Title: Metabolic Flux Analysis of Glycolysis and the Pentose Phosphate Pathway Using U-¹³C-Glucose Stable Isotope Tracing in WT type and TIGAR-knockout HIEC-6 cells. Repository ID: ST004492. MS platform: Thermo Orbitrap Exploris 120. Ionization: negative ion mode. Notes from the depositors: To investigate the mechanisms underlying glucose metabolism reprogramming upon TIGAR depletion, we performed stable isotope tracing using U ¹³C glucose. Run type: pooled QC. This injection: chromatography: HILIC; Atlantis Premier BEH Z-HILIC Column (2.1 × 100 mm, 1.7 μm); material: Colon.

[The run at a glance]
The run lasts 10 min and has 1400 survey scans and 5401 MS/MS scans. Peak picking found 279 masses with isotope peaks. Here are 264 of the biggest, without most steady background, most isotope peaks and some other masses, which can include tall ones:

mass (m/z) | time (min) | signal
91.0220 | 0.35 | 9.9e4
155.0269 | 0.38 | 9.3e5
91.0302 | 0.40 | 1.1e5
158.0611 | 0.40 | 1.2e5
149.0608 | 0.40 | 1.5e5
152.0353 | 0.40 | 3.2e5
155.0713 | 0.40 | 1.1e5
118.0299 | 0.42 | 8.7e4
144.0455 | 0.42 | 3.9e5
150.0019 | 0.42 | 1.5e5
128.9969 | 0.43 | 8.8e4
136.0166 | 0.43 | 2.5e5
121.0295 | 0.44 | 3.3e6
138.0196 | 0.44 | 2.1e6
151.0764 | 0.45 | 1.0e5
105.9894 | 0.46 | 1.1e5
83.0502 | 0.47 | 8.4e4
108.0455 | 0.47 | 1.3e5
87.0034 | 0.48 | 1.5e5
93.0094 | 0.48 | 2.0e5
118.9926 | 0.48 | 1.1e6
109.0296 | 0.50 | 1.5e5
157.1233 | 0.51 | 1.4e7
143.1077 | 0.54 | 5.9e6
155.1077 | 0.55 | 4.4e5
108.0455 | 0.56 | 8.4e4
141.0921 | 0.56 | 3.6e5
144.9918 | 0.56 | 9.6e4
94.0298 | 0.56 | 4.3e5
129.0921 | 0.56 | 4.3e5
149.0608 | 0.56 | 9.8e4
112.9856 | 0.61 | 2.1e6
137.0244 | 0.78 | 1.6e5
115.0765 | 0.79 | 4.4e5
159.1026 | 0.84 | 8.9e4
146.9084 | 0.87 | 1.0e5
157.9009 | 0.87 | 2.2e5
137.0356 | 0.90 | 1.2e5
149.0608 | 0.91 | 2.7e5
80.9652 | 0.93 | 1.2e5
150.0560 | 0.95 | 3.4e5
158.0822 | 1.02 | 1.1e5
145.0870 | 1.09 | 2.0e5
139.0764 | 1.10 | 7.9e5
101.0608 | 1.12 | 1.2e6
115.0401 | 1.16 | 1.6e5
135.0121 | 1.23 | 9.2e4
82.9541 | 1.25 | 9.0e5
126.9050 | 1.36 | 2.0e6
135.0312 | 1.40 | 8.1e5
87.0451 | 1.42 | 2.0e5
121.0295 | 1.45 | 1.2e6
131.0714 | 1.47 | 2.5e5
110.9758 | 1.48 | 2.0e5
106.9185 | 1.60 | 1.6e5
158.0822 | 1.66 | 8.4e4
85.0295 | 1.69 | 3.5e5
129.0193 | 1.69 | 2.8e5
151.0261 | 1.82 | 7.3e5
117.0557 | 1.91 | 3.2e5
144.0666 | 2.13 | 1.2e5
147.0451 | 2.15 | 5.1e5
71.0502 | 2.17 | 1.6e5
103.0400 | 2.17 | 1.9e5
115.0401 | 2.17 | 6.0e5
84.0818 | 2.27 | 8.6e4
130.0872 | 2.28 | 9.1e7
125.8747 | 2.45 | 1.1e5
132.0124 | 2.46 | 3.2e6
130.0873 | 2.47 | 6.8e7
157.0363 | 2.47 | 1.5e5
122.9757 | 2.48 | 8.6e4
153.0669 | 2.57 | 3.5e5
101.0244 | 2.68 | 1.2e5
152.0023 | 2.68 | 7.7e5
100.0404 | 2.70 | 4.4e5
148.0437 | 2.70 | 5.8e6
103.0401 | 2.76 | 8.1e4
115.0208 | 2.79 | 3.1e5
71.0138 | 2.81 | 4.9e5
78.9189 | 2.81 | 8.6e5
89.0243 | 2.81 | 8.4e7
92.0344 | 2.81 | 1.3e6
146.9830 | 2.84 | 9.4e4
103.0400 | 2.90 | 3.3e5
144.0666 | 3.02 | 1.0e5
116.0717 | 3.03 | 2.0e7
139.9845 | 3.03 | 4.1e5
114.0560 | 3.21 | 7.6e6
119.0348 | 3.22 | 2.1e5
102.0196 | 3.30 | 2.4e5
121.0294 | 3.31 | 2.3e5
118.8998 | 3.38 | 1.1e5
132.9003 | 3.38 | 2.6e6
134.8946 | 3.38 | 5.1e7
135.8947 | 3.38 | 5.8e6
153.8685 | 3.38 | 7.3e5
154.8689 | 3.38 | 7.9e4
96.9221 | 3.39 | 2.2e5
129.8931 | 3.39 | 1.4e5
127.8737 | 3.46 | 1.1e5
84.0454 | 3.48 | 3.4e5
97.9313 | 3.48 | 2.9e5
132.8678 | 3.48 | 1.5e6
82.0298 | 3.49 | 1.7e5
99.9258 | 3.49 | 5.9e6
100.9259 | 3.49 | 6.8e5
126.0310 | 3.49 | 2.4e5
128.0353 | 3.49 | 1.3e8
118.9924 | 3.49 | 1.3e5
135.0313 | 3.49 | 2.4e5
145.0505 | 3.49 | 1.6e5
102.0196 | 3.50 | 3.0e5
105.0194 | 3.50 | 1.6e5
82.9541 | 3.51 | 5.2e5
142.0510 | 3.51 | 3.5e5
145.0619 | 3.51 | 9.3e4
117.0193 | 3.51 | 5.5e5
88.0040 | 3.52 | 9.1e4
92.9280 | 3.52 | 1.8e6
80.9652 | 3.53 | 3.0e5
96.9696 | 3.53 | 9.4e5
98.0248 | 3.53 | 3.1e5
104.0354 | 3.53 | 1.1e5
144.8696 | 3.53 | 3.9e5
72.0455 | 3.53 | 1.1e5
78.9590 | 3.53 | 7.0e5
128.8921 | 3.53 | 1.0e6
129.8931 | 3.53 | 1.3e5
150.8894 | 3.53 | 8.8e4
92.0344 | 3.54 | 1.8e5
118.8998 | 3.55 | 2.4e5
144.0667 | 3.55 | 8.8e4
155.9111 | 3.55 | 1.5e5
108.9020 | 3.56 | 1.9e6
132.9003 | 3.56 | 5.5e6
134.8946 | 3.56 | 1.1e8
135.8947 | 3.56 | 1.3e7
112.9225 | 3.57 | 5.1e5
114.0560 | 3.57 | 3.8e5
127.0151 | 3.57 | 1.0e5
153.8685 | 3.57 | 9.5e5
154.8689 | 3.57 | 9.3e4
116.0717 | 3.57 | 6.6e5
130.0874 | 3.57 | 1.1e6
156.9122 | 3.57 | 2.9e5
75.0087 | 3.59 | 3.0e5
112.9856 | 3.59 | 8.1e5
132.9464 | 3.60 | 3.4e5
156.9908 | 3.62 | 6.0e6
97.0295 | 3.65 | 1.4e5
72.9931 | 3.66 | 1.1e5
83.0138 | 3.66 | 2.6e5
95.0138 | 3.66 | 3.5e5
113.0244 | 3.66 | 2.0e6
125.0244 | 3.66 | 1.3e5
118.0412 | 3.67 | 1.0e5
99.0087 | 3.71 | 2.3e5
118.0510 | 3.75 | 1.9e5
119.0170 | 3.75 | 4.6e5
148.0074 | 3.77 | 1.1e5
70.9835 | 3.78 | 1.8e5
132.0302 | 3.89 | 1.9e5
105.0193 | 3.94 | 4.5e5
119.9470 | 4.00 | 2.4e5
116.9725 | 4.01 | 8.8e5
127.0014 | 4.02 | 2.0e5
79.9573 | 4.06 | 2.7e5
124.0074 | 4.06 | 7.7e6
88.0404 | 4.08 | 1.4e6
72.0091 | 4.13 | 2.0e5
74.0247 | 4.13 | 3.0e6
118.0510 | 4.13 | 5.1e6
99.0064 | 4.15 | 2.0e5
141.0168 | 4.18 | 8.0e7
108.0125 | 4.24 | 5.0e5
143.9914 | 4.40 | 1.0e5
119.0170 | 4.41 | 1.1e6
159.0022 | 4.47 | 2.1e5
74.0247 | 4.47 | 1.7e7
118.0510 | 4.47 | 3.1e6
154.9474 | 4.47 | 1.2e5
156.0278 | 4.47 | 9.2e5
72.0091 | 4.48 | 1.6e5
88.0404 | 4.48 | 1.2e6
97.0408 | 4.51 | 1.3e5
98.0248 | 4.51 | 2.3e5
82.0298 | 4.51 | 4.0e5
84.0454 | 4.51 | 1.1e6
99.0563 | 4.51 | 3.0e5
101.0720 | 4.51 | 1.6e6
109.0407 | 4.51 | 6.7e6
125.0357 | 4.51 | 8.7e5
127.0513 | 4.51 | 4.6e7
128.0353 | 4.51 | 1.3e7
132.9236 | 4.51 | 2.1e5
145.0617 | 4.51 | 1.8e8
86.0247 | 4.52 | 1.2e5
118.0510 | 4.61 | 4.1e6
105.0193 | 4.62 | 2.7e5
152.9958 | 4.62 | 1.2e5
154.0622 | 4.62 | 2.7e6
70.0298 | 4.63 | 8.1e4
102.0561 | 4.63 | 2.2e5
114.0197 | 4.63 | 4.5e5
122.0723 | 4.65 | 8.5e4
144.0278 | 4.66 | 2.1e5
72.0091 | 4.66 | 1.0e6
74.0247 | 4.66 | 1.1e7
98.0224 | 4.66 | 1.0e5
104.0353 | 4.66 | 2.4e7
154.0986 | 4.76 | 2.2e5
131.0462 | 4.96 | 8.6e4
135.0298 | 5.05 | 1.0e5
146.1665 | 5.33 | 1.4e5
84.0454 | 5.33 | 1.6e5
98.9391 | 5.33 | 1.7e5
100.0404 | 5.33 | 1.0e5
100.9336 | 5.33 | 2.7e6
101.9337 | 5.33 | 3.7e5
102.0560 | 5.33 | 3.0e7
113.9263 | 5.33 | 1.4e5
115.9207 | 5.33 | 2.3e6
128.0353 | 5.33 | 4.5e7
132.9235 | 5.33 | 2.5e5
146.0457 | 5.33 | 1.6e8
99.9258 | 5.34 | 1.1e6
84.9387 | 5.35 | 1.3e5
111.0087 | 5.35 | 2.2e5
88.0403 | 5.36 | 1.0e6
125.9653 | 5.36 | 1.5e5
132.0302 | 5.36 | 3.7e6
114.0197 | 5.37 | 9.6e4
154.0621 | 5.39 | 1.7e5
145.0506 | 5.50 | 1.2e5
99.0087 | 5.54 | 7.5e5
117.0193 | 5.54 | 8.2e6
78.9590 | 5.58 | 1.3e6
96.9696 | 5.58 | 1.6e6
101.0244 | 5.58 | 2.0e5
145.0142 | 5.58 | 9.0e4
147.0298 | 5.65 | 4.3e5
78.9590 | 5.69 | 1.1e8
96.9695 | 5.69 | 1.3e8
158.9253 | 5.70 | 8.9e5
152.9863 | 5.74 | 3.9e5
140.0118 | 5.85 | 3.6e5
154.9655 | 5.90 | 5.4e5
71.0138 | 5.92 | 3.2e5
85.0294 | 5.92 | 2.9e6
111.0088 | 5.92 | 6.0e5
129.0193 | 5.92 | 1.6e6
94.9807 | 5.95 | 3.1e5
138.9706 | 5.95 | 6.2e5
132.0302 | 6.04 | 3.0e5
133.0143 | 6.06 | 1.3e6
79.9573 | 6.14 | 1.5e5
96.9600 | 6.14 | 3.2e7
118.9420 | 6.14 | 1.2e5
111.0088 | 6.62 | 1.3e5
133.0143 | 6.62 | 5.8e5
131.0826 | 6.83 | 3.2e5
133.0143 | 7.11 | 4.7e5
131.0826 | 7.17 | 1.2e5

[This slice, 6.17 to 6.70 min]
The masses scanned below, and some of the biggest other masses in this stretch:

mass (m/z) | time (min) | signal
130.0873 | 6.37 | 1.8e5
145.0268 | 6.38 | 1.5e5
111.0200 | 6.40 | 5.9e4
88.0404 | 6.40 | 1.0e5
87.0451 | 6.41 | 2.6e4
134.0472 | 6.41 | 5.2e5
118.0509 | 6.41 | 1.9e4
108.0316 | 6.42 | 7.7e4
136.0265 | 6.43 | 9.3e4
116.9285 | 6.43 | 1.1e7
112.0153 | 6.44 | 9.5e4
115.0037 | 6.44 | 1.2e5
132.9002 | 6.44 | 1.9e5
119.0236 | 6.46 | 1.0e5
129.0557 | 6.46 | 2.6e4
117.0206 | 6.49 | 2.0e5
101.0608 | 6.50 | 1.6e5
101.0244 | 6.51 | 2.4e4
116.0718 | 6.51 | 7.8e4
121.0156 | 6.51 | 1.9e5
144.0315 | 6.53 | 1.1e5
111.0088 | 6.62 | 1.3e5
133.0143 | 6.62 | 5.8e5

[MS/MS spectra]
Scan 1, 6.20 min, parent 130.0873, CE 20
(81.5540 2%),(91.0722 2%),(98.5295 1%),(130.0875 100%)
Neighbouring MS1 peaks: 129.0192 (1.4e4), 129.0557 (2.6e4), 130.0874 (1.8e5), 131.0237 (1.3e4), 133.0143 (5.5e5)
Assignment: The ion is C6H12NO2-. This scan alone may not settle the call.

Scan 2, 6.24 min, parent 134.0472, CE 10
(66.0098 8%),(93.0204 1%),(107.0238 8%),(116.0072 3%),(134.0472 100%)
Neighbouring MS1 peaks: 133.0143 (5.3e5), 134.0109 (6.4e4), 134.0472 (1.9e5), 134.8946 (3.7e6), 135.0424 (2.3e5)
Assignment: The ion is C5H4N5-.

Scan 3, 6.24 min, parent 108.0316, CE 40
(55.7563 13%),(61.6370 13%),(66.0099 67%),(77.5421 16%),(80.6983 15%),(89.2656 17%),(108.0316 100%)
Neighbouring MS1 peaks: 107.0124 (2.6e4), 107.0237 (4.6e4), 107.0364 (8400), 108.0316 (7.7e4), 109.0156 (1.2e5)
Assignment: The ion is C3H2N5-. Possibly formed in the source.

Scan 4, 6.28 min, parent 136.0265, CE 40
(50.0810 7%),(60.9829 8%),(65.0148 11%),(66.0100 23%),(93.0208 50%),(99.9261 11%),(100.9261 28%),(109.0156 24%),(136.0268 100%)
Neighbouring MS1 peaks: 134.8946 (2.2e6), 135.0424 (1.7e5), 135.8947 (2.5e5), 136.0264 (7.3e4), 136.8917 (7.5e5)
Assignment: Likely formula C4H3N5O ([M-H]-, ion C4H2N5O-).
Annotated peaks:
65.0148 C3HN2- (CHN3O lost)
136.0268 precursor

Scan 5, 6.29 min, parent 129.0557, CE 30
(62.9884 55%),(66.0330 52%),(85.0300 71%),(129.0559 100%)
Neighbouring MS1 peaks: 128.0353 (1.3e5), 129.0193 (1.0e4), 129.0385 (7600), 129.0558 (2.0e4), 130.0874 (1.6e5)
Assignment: The ion is C6H9O3-. The spectrum may be mixed.

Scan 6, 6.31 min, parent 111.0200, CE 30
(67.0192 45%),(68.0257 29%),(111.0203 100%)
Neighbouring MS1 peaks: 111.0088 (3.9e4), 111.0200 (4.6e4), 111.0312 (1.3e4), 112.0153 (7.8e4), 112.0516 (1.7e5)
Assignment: Best ion formula, uncertain: C4H3N2O2-. Possibly formed in the source. The spectrum may be mixed.

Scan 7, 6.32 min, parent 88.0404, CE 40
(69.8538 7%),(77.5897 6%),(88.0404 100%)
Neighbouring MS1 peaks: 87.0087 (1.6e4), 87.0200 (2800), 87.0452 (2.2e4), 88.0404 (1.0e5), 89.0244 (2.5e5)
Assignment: Best ion formula, uncertain: C3H6NO2-. Possibly formed in the source.

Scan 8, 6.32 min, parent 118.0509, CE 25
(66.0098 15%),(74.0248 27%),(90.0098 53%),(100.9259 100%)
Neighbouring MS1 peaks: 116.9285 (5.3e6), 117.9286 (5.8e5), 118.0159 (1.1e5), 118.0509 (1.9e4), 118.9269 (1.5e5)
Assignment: The ion is C4H8NO3-. The spectrum may be mixed.

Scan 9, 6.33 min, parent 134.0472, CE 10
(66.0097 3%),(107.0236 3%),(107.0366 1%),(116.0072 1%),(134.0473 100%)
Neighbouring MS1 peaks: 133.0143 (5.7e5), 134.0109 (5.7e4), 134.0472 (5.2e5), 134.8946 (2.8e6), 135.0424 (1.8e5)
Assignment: The ion is C5H4N5-.
Annotated peaks:
107.0366 C4H3N4- (HCN lost)
134.0473 precursor

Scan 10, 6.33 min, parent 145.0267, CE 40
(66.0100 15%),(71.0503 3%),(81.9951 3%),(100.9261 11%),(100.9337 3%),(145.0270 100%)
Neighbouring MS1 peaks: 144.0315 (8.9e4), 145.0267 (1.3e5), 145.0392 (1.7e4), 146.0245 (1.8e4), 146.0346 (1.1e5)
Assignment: The ion is C5HN6-. This scan alone may not settle the call.

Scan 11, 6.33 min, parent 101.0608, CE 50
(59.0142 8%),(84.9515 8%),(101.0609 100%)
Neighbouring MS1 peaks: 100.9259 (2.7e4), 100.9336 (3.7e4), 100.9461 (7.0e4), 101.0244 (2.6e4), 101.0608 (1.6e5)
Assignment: Likely formula C5H10O2 ([M-H]-, ion C5H9O2-). This scan alone may not settle the call. The spectrum may be mixed.
Ranked candidates for C5H10O2 [M-H]-:
Methyl isobutyrate, COC(=O)C(C)C: 13%
not listed: 87%
Annotated peaks:
59.0142 C2H3O2- (C3H6 lost)
101.0609 precursor

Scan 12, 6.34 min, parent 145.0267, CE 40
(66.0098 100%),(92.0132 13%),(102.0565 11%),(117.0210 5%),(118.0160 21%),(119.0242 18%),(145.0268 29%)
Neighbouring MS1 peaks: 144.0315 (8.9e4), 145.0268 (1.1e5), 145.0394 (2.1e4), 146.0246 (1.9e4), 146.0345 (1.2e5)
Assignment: Likely formula C5H2N6 ([M-H]-, ion C5HN6-).

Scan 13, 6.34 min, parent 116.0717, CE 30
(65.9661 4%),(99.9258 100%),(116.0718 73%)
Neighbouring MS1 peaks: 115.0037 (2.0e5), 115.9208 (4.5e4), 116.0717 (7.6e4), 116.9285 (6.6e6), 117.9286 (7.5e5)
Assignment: Best ion formula, uncertain: C5H10NO2-. This scan alone may not settle the call.

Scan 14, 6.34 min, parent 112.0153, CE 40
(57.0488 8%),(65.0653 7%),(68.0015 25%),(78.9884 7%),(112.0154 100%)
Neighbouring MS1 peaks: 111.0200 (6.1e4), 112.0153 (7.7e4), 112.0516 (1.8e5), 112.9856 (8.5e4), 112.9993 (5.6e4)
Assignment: Likely formula C3H3N3O2 ([M-H]-, ion C3H2N3O2-). The spectrum may be mixed.
Ranked candidates for C3H3N3O2 [M-H]-:
Nitroimidazole, O=[N+]([O-])c1ncc[nH]1: 37%
5-nitro-1H-imidazole, O=[N+]([O-])c1cnc[nH]1: 4%
not listed: 59%
Annotated peaks:
68.0015 C2N2O-•
112.0154 precursor

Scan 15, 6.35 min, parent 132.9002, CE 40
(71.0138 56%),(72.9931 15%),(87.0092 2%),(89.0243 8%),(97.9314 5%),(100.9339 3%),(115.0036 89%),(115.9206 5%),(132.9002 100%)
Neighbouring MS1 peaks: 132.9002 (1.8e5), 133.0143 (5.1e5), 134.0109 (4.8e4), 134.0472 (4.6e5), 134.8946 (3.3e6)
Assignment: No confident formula. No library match. The spectrum may be mixed.

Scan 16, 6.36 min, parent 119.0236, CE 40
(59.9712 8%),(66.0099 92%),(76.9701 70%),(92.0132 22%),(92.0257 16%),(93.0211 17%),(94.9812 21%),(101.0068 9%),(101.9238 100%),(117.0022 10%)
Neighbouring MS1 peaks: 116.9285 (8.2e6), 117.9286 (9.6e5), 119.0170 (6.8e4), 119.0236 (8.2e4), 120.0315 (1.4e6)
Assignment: No confident formula. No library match. The spectrum may be mixed.

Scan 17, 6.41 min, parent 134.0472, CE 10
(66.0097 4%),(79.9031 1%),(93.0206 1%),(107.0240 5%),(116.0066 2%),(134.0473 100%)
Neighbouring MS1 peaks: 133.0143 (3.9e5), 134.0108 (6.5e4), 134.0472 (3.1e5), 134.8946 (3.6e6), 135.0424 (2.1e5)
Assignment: The ion is C5H4N5-.

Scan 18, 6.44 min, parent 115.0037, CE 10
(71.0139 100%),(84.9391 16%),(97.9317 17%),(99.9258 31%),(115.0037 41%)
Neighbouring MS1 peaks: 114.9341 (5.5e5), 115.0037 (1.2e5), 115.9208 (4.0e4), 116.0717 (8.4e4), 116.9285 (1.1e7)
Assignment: Likely formula C4H4O4 ([M-H]-, ion C4H3O4-).
Ranked candidates for C4H4O4 [M-H]-:
Fumaric acid, O=C(O)C=CC(=O)O: 37%
3-hydroxy-4-oxobut-2-enoic acid, O=CC(O)=CC(=O)O: 7%
not listed: 56%
Annotated peaks:
71.0139 C3H3O2- (CO2 lost)
115.0037 precursor

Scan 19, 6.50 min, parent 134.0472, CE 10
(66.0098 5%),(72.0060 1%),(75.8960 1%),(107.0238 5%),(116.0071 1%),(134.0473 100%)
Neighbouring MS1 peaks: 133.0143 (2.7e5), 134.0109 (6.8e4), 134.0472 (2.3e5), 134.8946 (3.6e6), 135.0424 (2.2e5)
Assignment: The ion is C5H4N5-.

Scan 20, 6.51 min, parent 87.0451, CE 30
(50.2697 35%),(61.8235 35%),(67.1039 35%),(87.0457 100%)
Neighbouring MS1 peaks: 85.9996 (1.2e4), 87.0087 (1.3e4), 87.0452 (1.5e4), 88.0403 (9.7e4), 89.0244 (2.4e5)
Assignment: The ion is C4H7O2-. Possibly formed in the source. Some main peaks are unassigned, so the spectrum may be mixed.

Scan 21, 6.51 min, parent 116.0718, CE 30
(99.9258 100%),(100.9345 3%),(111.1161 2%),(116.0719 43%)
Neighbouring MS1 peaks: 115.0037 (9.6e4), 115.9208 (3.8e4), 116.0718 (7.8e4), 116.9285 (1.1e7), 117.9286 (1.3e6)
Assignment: Best ion formula, uncertain: C5H10NO2-. Some main peaks are unassigned, so the spectrum may be mixed.

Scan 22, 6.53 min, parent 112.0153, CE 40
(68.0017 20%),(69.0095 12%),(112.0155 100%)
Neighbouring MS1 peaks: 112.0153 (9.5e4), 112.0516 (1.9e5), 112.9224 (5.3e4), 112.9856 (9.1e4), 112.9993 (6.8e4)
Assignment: Likely formula C3H3N3O2 ([M-H]-, ion C3H2N3O2-).
Annotated peaks:
68.0017 C2N2O-•
69.0095 C2HN2O- (HNCO lost)
112.0155 precursor

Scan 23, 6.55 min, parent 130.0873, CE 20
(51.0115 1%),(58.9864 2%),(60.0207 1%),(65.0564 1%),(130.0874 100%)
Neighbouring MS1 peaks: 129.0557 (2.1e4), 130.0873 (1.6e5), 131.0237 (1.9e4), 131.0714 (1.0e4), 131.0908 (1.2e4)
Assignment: The ion is C6H12NO2-.

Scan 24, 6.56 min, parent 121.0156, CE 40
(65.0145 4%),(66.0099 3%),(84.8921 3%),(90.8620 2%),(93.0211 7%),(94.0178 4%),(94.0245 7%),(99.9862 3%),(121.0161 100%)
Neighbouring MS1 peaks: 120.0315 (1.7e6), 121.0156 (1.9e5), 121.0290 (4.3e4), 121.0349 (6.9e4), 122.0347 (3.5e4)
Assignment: Best ion formula, uncertain: C4HN4O-.

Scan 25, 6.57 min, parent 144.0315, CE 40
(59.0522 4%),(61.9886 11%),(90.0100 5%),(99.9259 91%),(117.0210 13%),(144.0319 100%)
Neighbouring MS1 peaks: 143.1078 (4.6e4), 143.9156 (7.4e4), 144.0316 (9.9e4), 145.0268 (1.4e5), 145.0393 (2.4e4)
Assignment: Best ion formula, uncertain: C6H2N5-.

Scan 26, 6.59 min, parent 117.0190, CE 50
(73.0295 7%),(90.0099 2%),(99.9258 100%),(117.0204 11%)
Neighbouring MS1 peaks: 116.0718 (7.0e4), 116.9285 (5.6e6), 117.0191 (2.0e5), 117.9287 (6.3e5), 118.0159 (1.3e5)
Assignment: The ion is C4H5O4-. The spectrum may be mixed.

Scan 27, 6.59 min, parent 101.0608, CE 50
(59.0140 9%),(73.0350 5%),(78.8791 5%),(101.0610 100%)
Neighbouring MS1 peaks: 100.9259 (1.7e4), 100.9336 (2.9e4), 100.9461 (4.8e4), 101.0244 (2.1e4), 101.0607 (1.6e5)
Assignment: Likely formula C5H10O2 ([M-H]-, ion C5H9O2-).

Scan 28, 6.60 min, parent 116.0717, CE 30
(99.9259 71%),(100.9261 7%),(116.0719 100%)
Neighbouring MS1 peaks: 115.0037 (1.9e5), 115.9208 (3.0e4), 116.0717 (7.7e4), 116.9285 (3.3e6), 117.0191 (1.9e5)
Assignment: Best ion formula, uncertain: C5H10NO2-. This scan alone may not settle the call.

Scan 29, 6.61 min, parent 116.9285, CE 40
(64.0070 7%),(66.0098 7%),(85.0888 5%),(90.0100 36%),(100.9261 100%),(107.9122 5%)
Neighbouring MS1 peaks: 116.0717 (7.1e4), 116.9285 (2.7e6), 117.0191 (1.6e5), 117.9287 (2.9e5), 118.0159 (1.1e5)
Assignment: Likely inorganic or metal-containing ion. This scan alone may not settle the call.

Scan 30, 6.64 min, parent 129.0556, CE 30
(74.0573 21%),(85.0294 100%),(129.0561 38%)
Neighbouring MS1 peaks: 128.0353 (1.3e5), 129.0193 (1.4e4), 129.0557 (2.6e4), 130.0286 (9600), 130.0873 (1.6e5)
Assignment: The ion is C6H9O3-. This scan alone may not settle the call. The spectrum may be mixed.
Annotated peaks:
85.0294 C4H5O2- (C2H4O lost)
129.0561 precursor

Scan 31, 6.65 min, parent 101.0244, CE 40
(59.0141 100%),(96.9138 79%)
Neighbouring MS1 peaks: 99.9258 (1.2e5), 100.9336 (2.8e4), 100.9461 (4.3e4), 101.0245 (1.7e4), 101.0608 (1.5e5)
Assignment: The ion is C4H5O3-. Possibly formed in the source.
Annotated peaks:
59.0141 C2H3O2- (C2H2O lost)

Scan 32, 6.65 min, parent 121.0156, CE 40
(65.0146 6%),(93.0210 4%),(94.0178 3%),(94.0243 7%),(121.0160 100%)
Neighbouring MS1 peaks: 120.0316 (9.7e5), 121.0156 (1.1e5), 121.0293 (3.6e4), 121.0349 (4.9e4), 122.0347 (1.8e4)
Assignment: Best ion formula, uncertain: C4HN4O-.
Annotated peaks:
65.0146 C3HN2- (CN2O lost)
121.0160 precursor

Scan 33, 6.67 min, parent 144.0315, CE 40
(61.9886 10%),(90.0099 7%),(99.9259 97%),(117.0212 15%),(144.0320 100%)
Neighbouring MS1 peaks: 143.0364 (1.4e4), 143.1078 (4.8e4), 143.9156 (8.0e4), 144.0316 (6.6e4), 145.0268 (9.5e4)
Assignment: Best ion formula, uncertain: C6H2N5-. The spectrum may be mixed.

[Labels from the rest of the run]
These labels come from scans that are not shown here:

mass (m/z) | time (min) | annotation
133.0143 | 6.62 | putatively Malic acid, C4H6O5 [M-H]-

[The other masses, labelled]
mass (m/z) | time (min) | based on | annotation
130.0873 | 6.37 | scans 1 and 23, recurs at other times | probably C6H12NO2- (perhaps background, or a peak's tail)
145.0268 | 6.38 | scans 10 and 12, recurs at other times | probably C5H2N6 [M-H]- (perhaps background, or a peak's tail)
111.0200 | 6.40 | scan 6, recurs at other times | tentatively C4H3N2O2- (the spectrum may be mixed) (perhaps background, or a peak's tail)
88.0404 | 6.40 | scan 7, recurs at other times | tentatively C3H6NO2- (perhaps background, or a peak's tail)
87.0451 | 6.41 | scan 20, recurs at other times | probably C4H7O2- (the spectrum may be mixed) (perhaps background, or a peak's tail)
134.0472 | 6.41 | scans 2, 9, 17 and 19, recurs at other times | C5H4N5- (perhaps background, or a peak's tail)
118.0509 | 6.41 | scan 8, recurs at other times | probably C4H8NO3- (the spectrum may be mixed) (perhaps background, or a peak's tail)
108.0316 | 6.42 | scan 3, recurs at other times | probably C3H2N5- (perhaps background, or a peak's tail)
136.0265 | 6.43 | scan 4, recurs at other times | probably C4H3N5O [M-H]- (perhaps background, or a peak's tail)
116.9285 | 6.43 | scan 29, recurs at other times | probably an inorganic or metal-containing ion (perhaps background, or a peak's tail)
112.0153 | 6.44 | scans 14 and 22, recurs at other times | probably C3H3N3O2 [M-H]- (the spectrum may be mixed) (perhaps background, or a peak's tail)
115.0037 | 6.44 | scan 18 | probably C4H4O4 [M-H]-
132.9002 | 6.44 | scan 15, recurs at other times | unknown (perhaps background, or a peak's tail)
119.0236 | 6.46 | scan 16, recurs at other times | unknown (perhaps background, or a peak's tail)
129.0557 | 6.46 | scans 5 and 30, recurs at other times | probably C6H9O3- (the spectrum may be mixed) (perhaps background, or a peak's tail)
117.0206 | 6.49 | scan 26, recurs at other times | probably C4H5O4- (the spectrum may be mixed) (perhaps background, or a peak's tail)
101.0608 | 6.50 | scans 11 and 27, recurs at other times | probably C5H10O2 [M-H]- (the spectrum may be mixed) (perhaps background, or a peak's tail)
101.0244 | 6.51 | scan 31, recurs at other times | probably C4H5O3- (perhaps background, or a peak's tail)
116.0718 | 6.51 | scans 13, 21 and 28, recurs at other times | tentatively C5H10NO2- (perhaps background, or a peak's tail)
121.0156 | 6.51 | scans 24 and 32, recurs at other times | tentatively C4HN4O- (perhaps background, or a peak's tail)
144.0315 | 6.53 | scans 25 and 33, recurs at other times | tentatively C6H2N5- (perhaps background, or a peak's tail)
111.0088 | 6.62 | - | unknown